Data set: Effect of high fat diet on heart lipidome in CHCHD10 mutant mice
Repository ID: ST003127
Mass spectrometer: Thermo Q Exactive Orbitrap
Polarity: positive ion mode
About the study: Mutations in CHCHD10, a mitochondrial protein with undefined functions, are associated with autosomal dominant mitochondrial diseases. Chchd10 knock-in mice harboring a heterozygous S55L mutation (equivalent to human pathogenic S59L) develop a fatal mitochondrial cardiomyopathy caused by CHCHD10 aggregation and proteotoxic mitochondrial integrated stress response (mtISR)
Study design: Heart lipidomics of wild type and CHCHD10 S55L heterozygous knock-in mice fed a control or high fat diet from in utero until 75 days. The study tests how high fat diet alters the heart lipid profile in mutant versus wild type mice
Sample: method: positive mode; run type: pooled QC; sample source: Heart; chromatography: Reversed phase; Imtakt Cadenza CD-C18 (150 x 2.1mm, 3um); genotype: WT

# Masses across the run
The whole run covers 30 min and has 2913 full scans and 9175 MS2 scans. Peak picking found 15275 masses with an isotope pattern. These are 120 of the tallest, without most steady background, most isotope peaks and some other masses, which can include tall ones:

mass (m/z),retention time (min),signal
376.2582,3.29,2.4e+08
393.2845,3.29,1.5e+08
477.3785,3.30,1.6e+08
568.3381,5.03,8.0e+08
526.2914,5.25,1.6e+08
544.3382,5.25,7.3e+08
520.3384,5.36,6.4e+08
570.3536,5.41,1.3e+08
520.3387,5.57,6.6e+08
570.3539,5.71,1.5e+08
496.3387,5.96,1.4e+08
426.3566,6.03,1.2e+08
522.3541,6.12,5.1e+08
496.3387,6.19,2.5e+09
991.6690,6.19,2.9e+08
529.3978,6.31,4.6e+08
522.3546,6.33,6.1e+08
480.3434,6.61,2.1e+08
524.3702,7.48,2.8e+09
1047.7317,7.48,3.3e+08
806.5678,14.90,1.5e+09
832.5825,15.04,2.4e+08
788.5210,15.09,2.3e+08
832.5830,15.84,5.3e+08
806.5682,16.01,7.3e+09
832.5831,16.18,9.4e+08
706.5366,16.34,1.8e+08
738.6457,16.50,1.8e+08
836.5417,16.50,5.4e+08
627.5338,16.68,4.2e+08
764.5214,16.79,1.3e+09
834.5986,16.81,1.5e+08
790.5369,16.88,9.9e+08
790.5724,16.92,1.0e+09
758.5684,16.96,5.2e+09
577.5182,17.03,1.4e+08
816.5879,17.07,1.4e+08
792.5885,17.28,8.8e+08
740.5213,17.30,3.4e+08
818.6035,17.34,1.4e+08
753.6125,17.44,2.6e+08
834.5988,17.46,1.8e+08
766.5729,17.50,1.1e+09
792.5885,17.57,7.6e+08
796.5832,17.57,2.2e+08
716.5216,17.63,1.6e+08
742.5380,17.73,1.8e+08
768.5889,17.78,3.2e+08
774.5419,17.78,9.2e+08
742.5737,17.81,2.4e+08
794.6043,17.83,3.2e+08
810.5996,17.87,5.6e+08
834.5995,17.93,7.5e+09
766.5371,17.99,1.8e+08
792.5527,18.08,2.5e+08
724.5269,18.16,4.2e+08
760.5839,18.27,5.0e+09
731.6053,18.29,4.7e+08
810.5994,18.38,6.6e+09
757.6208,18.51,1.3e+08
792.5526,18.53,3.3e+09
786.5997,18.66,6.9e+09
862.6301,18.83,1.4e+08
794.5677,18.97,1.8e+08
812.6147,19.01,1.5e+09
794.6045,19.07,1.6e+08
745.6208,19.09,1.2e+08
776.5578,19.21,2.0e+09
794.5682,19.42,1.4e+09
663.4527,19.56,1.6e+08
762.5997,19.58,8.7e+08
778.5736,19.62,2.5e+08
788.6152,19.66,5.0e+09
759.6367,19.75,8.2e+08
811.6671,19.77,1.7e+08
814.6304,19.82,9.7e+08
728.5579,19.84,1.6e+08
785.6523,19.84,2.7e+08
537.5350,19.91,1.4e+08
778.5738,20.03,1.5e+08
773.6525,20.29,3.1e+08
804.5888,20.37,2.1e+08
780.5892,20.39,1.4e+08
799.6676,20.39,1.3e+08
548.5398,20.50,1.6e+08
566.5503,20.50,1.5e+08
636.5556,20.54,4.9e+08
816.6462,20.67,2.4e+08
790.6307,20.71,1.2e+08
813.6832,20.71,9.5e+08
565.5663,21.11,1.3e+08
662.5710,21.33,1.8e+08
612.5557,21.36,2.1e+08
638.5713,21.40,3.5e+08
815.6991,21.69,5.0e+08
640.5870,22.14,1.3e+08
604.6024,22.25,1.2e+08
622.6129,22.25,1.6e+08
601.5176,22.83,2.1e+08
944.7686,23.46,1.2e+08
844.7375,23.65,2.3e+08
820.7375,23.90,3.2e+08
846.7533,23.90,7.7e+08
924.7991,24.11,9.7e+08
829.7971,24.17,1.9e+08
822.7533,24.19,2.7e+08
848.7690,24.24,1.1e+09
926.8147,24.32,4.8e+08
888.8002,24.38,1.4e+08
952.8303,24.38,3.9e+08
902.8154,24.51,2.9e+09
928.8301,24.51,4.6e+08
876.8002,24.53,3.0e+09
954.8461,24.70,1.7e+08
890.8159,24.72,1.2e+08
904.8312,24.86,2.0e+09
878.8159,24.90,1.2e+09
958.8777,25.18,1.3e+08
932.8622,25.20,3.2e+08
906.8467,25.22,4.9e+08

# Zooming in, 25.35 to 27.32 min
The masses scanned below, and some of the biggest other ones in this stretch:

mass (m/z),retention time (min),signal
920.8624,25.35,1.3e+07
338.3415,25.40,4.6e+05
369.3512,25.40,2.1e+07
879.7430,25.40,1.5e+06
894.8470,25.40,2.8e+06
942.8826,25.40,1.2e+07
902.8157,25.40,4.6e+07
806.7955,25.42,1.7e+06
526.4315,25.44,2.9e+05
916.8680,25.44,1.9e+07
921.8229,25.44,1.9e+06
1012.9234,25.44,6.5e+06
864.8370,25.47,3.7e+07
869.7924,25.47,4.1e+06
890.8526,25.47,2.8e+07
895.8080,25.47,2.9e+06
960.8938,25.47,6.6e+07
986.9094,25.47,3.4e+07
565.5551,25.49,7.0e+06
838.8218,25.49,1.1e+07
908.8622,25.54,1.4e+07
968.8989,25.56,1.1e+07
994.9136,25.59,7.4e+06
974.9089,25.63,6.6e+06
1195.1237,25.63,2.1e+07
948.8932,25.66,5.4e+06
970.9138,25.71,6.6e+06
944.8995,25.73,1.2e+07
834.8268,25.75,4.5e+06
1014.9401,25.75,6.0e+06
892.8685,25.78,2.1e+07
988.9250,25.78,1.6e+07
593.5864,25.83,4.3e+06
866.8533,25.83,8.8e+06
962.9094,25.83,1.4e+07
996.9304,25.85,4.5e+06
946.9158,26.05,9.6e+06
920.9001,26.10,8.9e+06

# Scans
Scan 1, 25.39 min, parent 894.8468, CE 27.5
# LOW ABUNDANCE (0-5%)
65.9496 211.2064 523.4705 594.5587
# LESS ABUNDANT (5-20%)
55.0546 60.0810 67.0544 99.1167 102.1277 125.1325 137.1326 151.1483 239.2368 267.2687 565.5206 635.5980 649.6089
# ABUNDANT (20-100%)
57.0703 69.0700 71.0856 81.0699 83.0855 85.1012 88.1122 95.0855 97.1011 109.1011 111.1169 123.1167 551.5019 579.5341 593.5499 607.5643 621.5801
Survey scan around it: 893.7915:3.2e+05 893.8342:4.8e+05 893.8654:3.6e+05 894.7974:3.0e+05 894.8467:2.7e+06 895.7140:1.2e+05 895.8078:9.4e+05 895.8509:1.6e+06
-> Composition C56H112NO6+; not identified further. Estimated probability 1.00. Likely class: Glycerolipids.
Peak assignments: m/z 55.0546 C4H7+ | m/z 57.0703 C4H9+ | m/z 67.0544 C5H7+ | m/z 69.0700 C5H9+ | m/z 71.0856 C5H11+ | m/z 81.0699 C6H9+ | m/z 83.0855 C6H11+ | m/z 85.1012 C6H13+ | m/z 95.0855 C7H11+ | m/z 97.1011 C7H13+ | m/z 99.1167 C7H15+ | m/z 109.1011 C8H13+ | m/z 111.1169 C8H15+ | m/z 123.1167 C9H15+ | m/z 125.1325 C9H17+ | m/z 137.1326 C10H17+ | m/z 151.1483 C11H19+ | m/z 239.2368 C16H31O+ | m/z 267.2687 C18H35O+ | m/z 551.5019 C35H67O4+ | m/z 565.5206 C36H69O4+ | m/z 579.5341 C37H71O4+ | m/z 593.5499 C38H73O4+ | m/z 607.5643 C39H75O4+ | m/z 621.5801 C40H77O4+ | m/z 635.5980 C41H79O4+

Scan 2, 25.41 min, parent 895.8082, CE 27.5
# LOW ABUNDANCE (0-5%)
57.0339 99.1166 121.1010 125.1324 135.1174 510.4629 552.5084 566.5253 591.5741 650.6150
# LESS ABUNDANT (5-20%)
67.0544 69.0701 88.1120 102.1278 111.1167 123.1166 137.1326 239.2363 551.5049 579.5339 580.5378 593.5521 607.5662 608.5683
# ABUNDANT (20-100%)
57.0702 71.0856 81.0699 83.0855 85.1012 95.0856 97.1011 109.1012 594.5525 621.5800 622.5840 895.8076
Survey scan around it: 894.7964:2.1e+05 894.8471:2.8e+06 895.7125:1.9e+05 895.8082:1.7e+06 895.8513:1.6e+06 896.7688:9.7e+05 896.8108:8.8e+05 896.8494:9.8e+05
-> Tentative composition C57H108NaO5+. The spectrum may be mixed.
Peak assignments: m/z 57.0339 C3H5O+ | m/z 57.0702 C4H9+ | m/z 67.0544 C5H7+ | m/z 69.0701 C5H9+ | m/z 71.0856 C5H11+ | m/z 81.0699 C6H9+ | m/z 83.0855 C6H11+ | m/z 85.1012 C6H13+ | m/z 95.0856 C7H11+ | m/z 97.1011 C7H13+ | m/z 99.1166 C7H15+ | m/z 109.1012 C8H13+ | m/z 111.1167 C8H15+ | m/z 121.1010 C9H13+ | m/z 123.1166 C9H15+ | m/z 125.1324 C9H17+ | m/z 135.1174 C10H15+ | m/z 137.1326 C10H17+ | m/z 239.2363 C16H31O+ | m/z 551.5049 C35H67O4+ | m/z 593.5521 C38H73O4+ | m/z 607.5662 C39H75O4+ | m/z 895.8076 precursor

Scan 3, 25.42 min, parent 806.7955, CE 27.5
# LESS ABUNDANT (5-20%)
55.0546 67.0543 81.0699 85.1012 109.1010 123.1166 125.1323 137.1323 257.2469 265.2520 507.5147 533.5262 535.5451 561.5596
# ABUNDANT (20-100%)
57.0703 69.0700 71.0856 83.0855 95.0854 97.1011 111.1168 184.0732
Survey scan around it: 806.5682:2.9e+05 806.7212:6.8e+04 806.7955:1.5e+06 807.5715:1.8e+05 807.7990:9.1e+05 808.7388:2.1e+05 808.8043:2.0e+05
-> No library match. No formula scored well. By mass alone: 137.1323 C10H17+, 125.1323 C9H17+, 123.1166 C9H15+, 111.1168 C8H15+, 109.1010 C8H13+, 97.1011 C7H13+, 95.0854 C7H11+, 85.1012 C6H13+, 83.0855 C6H11+, 81.0699 C6H9+, 71.0856 C5H11+, 69.0700 C5H9+, 67.0543 C5H7+, 57.0703 C4H9+, 55.0546 C4H7+.

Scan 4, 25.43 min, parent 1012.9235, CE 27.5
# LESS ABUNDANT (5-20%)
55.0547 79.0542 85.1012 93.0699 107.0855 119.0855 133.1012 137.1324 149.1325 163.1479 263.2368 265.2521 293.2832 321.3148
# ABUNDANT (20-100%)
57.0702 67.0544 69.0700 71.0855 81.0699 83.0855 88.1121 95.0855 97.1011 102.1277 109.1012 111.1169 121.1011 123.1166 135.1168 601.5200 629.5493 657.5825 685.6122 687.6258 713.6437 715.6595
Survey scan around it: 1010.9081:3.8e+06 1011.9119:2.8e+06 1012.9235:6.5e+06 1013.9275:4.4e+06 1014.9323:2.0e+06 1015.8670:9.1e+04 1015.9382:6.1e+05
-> Composition C65H122NO6+; not identified further. Estimated probability 0.99.
Peak assignments: m/z 55.0547 C4H7+ | m/z 57.0702 C4H9+ | m/z 67.0544 C5H7+ | m/z 69.0700 C5H9+ | m/z 71.0855 C5H11+ | m/z 79.0542 C6H7+ | m/z 81.0699 C6H9+ | m/z 83.0855 C6H11+ | m/z 85.1012 C6H13+ | m/z 93.0699 C7H9+ | m/z 95.0855 C7H11+ | m/z 97.1011 C7H13+ | m/z 107.0855 C8H11+ | m/z 109.1012 C8H13+ | m/z 111.1169 C8H15+ | m/z 119.0855 C9H11+ | m/z 121.1011 C9H13+ | m/z 123.1166 C9H15+ | m/z 133.1012 C10H13+ | m/z 135.1168 C10H15+ | m/z 137.1324 C10H17+ | m/z 149.1325 C11H17+ | m/z 163.1479 C12H19+ | m/z 263.2368 C18H31O+ | m/z 265.2521 C18H33O+ | m/z 293.2832 C20H37O+ | m/z 321.3148 C22H41O+ | m/z 601.5200 C39H69O4+ | m/z 629.5493 C41H73O4+ | m/z 657.5825 C43H77O4+ | m/z 685.6122 C45H81O4+ | m/z 687.6258 C45H83O4+ | m/z 713.6437 C47H85O4+ | m/z 715.6595 C47H87O4+

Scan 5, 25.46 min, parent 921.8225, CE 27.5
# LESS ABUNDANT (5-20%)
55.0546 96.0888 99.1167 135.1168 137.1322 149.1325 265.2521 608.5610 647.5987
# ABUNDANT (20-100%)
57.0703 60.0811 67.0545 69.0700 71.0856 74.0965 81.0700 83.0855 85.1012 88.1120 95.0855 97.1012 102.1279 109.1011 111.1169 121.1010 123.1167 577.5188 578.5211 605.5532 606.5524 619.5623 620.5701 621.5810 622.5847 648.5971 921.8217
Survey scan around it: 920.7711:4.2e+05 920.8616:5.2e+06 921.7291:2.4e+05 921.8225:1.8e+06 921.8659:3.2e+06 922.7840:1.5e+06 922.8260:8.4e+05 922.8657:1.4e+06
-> Tentative composition C59H110NaO5+. This ion alone may not settle the call. Estimated probability 0.73. The spectrum may be mixed.
Peak assignments: m/z 55.0546 C4H7+ | m/z 57.0703 C4H9+ | m/z 67.0545 C5H7+ | m/z 69.0700 C5H9+ | m/z 71.0856 C5H11+ | m/z 81.0700 C6H9+ | m/z 83.0855 C6H11+ | m/z 85.1012 C6H13+ | m/z 95.0855 C7H11+ | m/z 97.1012 C7H13+ | m/z 99.1167 C7H15+ | m/z 109.1011 C8H13+ | m/z 111.1169 C8H15+ | m/z 121.1010 C9H13+ | m/z 123.1167 C9H15+ | m/z 135.1168 C10H15+ | m/z 137.1322 C10H17+ | m/z 149.1325 C11H17+ | m/z 265.2521 C18H33O+ | m/z 577.5188 C37H69O4+ | m/z 619.5623 C38H76NaO4+ | m/z 647.5987 C42H79O4+ | m/z 921.8217 precursor

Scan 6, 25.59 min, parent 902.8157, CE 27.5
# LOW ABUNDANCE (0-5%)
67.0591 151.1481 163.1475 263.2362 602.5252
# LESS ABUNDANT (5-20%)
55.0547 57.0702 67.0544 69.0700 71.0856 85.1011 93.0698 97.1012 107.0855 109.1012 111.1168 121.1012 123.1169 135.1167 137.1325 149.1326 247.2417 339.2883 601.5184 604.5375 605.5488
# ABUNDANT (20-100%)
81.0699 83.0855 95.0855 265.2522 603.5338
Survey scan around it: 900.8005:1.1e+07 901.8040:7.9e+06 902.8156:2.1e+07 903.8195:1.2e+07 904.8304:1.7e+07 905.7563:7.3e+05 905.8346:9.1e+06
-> Lipid: TG 54:3 (C57H104O6, [M+NH4]+).
Peak assignments: m/z 55.0547 C4H7+ | m/z 57.0702 C4H9+ | m/z 67.0544 C5H7+ | m/z 69.0700 C5H9+ | m/z 71.0856 C5H11+ | m/z 81.0699 C6H9+ | m/z 83.0855 C6H11+ | m/z 85.1011 C6H13+ | m/z 93.0698 C7H9+ | m/z 95.0855 C7H11+ | m/z 97.1012 C7H13+ | m/z 107.0855 C8H11+ | m/z 109.1012 C8H13+ | m/z 111.1168 C8H15+ | m/z 121.1012 C9H13+ | m/z 123.1169 C9H15+ | m/z 135.1167 C10H15+ | m/z 137.1325 C10H17+ | m/z 149.1326 C11H17+ | m/z 151.1481 C11H19+ | m/z 247.2417 C18H31+ | m/z 265.2522 C18H33O+ | m/z 339.2883 C21H39O3+ | m/z 601.5184 C39H69O4+ | m/z 603.5338 C39H71O4+ | m/z 605.5488 C39H73O4+

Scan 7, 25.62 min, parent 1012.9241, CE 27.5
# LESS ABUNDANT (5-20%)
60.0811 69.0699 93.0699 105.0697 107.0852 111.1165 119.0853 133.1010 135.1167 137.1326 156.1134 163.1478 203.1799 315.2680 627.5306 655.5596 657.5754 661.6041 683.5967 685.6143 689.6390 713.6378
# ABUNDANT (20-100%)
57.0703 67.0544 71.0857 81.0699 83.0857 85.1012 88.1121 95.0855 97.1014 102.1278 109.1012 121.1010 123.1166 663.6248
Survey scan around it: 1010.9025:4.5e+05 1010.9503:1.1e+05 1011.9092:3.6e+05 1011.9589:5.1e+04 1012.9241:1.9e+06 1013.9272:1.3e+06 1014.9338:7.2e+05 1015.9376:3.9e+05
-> Composition C65H122NO6+; not identified further. Estimated probability 0.95. Likely class: Glycerolipids.
Peak assignments: m/z 57.0703 C4H9+ | m/z 67.0544 C5H7+ | m/z 69.0699 C5H9+ | m/z 71.0857 C5H11+ | m/z 81.0699 C6H9+ | m/z 83.0857 C6H11+ | m/z 85.1012 C6H13+ | m/z 93.0699 C7H9+ | m/z 95.0855 C7H11+ | m/z 97.1014 C7H13+ | m/z 105.0697 C8H9+ | m/z 107.0852 C8H11+ | m/z 109.1012 C8H13+ | m/z 111.1165 C8H15+ | m/z 119.0853 C9H11+ | m/z 121.1010 C9H13+ | m/z 123.1166 C9H15+ | m/z 133.1010 C10H13+ | m/z 135.1167 C10H15+ | m/z 137.1326 C10H17+ | m/z 163.1478 C12H19+ | m/z 203.1799 C15H23+ | m/z 315.2680 C22H35O+ | m/z 683.5967 C45H79O4+ | m/z 685.6143 C45H81O4+

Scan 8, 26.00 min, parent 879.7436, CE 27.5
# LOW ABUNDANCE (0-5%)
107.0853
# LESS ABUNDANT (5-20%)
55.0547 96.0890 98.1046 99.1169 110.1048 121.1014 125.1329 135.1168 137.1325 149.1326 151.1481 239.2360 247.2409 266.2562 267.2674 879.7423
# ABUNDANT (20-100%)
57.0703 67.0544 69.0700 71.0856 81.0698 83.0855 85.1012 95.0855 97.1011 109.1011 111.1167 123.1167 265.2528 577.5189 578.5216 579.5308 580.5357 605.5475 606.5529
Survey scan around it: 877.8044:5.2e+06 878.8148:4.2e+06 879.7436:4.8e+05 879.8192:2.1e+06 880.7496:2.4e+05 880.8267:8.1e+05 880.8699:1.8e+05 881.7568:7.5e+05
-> Tentative composition C57H99O6+. This ion alone may not settle the call. Estimated probability 0.50. The spectrum may be mixed.
Peak assignments: m/z 55.0547 C4H7+ | m/z 57.0703 C4H9+ | m/z 67.0544 C5H7+ | m/z 69.0700 C5H9+ | m/z 71.0856 C5H11+ | m/z 81.0698 C6H9+ | m/z 83.0855 C6H11+ | m/z 85.1012 C6H13+ | m/z 95.0855 C7H11+ | m/z 97.1011 C7H13+ | m/z 99.1169 C7H15+ | m/z 107.0853 C8H11+ | m/z 109.1011 C8H13+ | m/z 111.1167 C8H15+ | m/z 121.1014 C9H13+ | m/z 123.1167 C9H15+ | m/z 125.1329 C9H17+ | m/z 135.1168 C10H15+ | m/z 137.1325 C10H17+ | m/z 149.1326 C11H17+ | m/z 151.1481 C11H19+ | m/z 239.2360 C16H31O+ | m/z 247.2409 C18H31+ | m/z 265.2528 C18H33O+ | m/z 267.2674 C18H35O+ | m/z 577.5189 C37H69O4+ | m/z 605.5475 C39H73O4+ | m/z 879.7423 precursor

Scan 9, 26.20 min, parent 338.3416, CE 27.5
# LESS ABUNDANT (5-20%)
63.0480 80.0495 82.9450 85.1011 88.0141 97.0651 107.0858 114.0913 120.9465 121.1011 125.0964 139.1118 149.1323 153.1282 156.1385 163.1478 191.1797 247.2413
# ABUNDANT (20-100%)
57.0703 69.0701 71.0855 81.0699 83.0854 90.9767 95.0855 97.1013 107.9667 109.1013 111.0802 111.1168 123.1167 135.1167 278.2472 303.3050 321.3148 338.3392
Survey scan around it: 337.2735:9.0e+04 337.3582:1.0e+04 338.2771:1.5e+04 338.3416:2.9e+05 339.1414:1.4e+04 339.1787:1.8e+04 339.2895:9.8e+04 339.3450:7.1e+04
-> Level 3: C22H43NO | [M+H]+ | FA 22:1 amide or isomer.
Peak assignments: m/z 57.0703 C4H9+ | m/z 69.0701 C5H9+ | m/z 71.0855 C5H11+ | m/z 81.0699 C6H9+ | m/z 83.0854 C6H11+ | m/z 85.1011 C6H13+ | m/z 95.0855 C7H11+ | m/z 97.0651 C6H9O+ | m/z 97.1013 C7H13+ | m/z 107.0858 C8H11+ | m/z 109.1013 C8H13+ | m/z 111.0802 C7H11O+ | m/z 111.1168 C8H15+ | m/z 114.0913 C6H12NO+ | m/z 121.1011 C9H13+ | m/z 123.1167 C9H15+ | m/z 125.0964 C8H13O+ | m/z 135.1167 C10H15+ | m/z 139.1118 C9H15O+ | m/z 149.1323 C11H17+ | m/z 153.1282 C10H17O+ | m/z 156.1385 C9H18NO+ | m/z 163.1478 C12H19+ | m/z 303.3050 C22H39+ | m/z 321.3148 C22H41O+ | m/z 338.3392 precursor

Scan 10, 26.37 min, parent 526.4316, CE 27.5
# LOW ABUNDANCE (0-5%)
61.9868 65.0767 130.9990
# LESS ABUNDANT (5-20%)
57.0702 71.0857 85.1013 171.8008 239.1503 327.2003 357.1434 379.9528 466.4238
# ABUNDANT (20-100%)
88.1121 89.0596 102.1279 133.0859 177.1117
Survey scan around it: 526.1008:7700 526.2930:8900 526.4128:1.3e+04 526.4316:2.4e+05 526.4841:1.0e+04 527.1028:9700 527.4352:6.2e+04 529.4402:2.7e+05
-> Composition C27H60NO8+; not identified further. Estimated probability 0.99.
Peak assignments: m/z 57.0702 C4H9+ | m/z 71.0857 C5H11+ | m/z 85.1013 C6H13+ | m/z 327.2003 C14H31O8+

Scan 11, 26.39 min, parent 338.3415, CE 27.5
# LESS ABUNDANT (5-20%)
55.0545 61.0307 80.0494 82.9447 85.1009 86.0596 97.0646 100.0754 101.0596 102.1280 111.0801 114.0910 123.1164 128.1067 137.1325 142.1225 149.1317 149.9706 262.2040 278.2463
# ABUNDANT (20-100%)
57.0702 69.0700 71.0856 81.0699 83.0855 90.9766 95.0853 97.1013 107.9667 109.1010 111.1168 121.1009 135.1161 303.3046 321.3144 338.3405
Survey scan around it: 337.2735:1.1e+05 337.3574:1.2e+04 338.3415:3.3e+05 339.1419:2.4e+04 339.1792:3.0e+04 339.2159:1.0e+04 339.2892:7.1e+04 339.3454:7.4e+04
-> Probably FA 22:1 amide, C22H43NO, as [M+H]+. Estimated probability 0.82.
Peak assignments: m/z 55.0545 C4H7+ | m/z 57.0702 C4H9+ | m/z 69.0700 C5H9+ | m/z 71.0856 C5H11+ | m/z 80.0494 C5H6N+ | m/z 81.0699 C6H9+ | m/z 83.0855 C6H11+ | m/z 85.1009 C6H13+ | m/z 86.0596 C4H8NO+ | m/z 95.0853 C7H11+ | m/z 97.0646 C6H9O+ | m/z 97.1013 C7H13+ | m/z 100.0754 C5H10NO+ | m/z 102.1280 C6H16N+ | m/z 109.1010 C8H13+ | m/z 111.0801 C7H11O+ | m/z 111.1168 C8H15+ | m/z 114.0910 C6H12NO+ | m/z 121.1009 C9H13+ | m/z 123.1164 C9H15+ | m/z 128.1067 C7H14NO+ | m/z 135.1161 C10H15+ | m/z 137.1325 C10H17+ | m/z 142.1225 C8H16NO+ | m/z 149.1317 C11H17+ | m/z 303.3046 C22H39+ | m/z 321.3144 C22H41O+ | m/z 338.3405 precursor

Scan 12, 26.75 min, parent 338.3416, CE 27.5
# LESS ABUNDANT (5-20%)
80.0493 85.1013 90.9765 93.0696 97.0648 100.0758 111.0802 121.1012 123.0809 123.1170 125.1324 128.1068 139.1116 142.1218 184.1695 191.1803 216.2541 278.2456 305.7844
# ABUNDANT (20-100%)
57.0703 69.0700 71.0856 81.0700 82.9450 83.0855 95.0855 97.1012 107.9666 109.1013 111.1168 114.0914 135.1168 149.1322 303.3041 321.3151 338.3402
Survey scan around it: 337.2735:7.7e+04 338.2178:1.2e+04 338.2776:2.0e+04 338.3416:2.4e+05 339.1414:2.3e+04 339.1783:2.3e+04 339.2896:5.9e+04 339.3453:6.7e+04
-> [M+H]+ of FA 22:1 amide, C22H43NO. Estimated probability 0.95.
Peak assignments: m/z 57.0703 C4H9+ | m/z 69.0700 C5H9+ | m/z 71.0856 C5H11+ | m/z 80.0493 C5H6N+ | m/z 81.0700 C6H9+ | m/z 83.0855 C6H11+ | m/z 85.1013 C6H13+ | m/z 93.0696 C7H9+ | m/z 95.0855 C7H11+ | m/z 97.0648 C6H9O+ | m/z 97.1012 C7H13+ | m/z 100.0758 C5H10NO+ | m/z 109.1013 C8H13+ | m/z 111.0802 C7H11O+ | m/z 111.1168 C8H15+ | m/z 114.0914 C6H12NO+ | m/z 121.1012 C9H13+ | m/z 123.0809 C8H11O+ | m/z 123.1170 C9H15+ | m/z 125.1324 C9H17+ | m/z 128.1068 C7H14NO+ | m/z 135.1168 C10H15+ | m/z 139.1116 C9H15O+ | m/z 142.1218 C8H16NO+ | m/z 149.1322 C11H17+ | m/z 184.1695 C11H22NO+ | m/z 303.3041 C22H39+ | m/z 321.3151 C22H41O+ | m/z 338.3402 precursor

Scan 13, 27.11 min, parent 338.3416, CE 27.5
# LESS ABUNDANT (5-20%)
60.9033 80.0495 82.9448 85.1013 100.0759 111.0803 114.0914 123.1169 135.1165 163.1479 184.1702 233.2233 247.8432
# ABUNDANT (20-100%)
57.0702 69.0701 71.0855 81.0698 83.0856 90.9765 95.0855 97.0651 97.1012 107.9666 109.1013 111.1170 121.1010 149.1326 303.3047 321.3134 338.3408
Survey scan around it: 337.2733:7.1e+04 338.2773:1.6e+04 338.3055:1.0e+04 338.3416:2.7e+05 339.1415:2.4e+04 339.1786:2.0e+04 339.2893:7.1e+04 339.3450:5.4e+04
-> Probably FA 22:1 amide, C22H43NO, as [M+H]+. Estimated probability 0.81.
Peak assignments: m/z 57.0702 C4H9+ | m/z 69.0701 C5H9+ | m/z 71.0855 C5H11+ | m/z 80.0495 C5H6N+ | m/z 81.0698 C6H9+ | m/z 83.0856 C6H11+ | m/z 85.1013 C6H13+ | m/z 95.0855 C7H11+ | m/z 97.0651 C6H9O+ | m/z 97.1012 C7H13+ | m/z 100.0759 C5H10NO+ | m/z 109.1013 C8H13+ | m/z 111.0803 C7H11O+ | m/z 111.1170 C8H15+ | m/z 114.0914 C6H12NO+ | m/z 121.1010 C9H13+ | m/z 123.1169 C9H15+ | m/z 135.1165 C10H15+ | m/z 149.1326 C11H17+ | m/z 163.1479 C12H19+ | m/z 184.1702 C11H22NO+ | m/z 303.3047 C22H39+ | m/z 338.3408 precursor

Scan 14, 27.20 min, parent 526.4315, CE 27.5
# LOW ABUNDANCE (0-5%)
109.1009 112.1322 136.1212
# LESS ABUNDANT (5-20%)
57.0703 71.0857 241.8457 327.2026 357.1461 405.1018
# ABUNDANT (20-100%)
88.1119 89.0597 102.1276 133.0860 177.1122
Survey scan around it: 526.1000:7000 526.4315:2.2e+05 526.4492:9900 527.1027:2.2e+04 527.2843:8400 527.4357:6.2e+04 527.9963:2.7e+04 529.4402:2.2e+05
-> Composition C27H60NO8+; not identified further. Estimated probability 0.99. Likely class: Organooxygen compounds.
Peak assignments: m/z 57.0703 C4H9+ | m/z 71.0857 C5H11+ | m/z 109.1009 C8H13+

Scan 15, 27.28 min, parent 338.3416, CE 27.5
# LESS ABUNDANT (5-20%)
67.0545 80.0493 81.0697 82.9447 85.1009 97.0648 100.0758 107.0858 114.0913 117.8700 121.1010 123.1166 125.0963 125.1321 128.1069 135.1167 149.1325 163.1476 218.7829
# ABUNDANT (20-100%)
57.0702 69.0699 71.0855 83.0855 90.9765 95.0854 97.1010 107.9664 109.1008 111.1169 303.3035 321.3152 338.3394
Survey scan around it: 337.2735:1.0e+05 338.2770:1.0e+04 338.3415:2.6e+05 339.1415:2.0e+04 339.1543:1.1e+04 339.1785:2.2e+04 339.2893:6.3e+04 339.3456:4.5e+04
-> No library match. No formula scored well. Precursor loses NH3 to 321.3152. By mass alone: 135.1167 C10H15+, 128.1069 C7H14NO+, 125.1321 C9H17+, 125.0963 C8H13O+, 123.1166 C9H15+, 121.1010 C9H13+, 114.0913 C6H12NO+, 111.1169 C8H15+, 109.1008 C8H13+, 107.0858 C8H11+, 100.0758 C5H10NO+, 97.1010 C7H13+, 97.0648 C6H9O+, 95.0854 C7H11+, 85.1009 C6H13+, 83.0855 C6H11+, 81.0697 C6H9+, 80.0493 C5H6N+, 71.0855 C5H11+, 69.0699 C5H9+, 67.0545 C5H7+, 57.0702 C4H9+.

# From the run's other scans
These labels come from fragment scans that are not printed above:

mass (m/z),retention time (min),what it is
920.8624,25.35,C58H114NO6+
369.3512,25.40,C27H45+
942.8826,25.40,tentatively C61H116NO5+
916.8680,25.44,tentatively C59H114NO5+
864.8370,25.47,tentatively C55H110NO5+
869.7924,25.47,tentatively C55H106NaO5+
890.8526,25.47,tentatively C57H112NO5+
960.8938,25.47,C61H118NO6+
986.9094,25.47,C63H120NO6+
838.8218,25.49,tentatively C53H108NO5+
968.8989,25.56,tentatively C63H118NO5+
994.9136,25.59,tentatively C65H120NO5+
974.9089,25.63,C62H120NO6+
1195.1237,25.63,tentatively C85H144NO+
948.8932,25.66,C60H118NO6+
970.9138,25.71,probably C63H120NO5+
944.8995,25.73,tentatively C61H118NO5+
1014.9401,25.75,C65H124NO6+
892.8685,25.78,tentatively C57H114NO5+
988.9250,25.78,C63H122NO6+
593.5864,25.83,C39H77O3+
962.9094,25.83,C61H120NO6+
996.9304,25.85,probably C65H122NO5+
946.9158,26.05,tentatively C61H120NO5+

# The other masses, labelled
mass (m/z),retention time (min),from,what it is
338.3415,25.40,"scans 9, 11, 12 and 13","likely FA 22:1 amide, C22H43NO [M+H]+, usually a lab contaminant"
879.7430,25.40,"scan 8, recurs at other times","tentatively C57H99O6+ (the spectrum may be mixed) (perhaps background, or a peak's tail)"
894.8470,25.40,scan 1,C56H112NO6+
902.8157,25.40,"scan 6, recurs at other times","TG 54:3, C57H104O6 [M+NH4]+ (perhaps background, or a peak's tail)"
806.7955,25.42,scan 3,unassigned
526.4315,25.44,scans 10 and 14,C27H60NO8+
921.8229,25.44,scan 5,tentatively C59H110NaO5+ (the spectrum may be mixed)
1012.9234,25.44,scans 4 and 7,C65H122NO6+
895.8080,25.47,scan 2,tentatively C57H108NaO5+ (the spectrum may be mixed)
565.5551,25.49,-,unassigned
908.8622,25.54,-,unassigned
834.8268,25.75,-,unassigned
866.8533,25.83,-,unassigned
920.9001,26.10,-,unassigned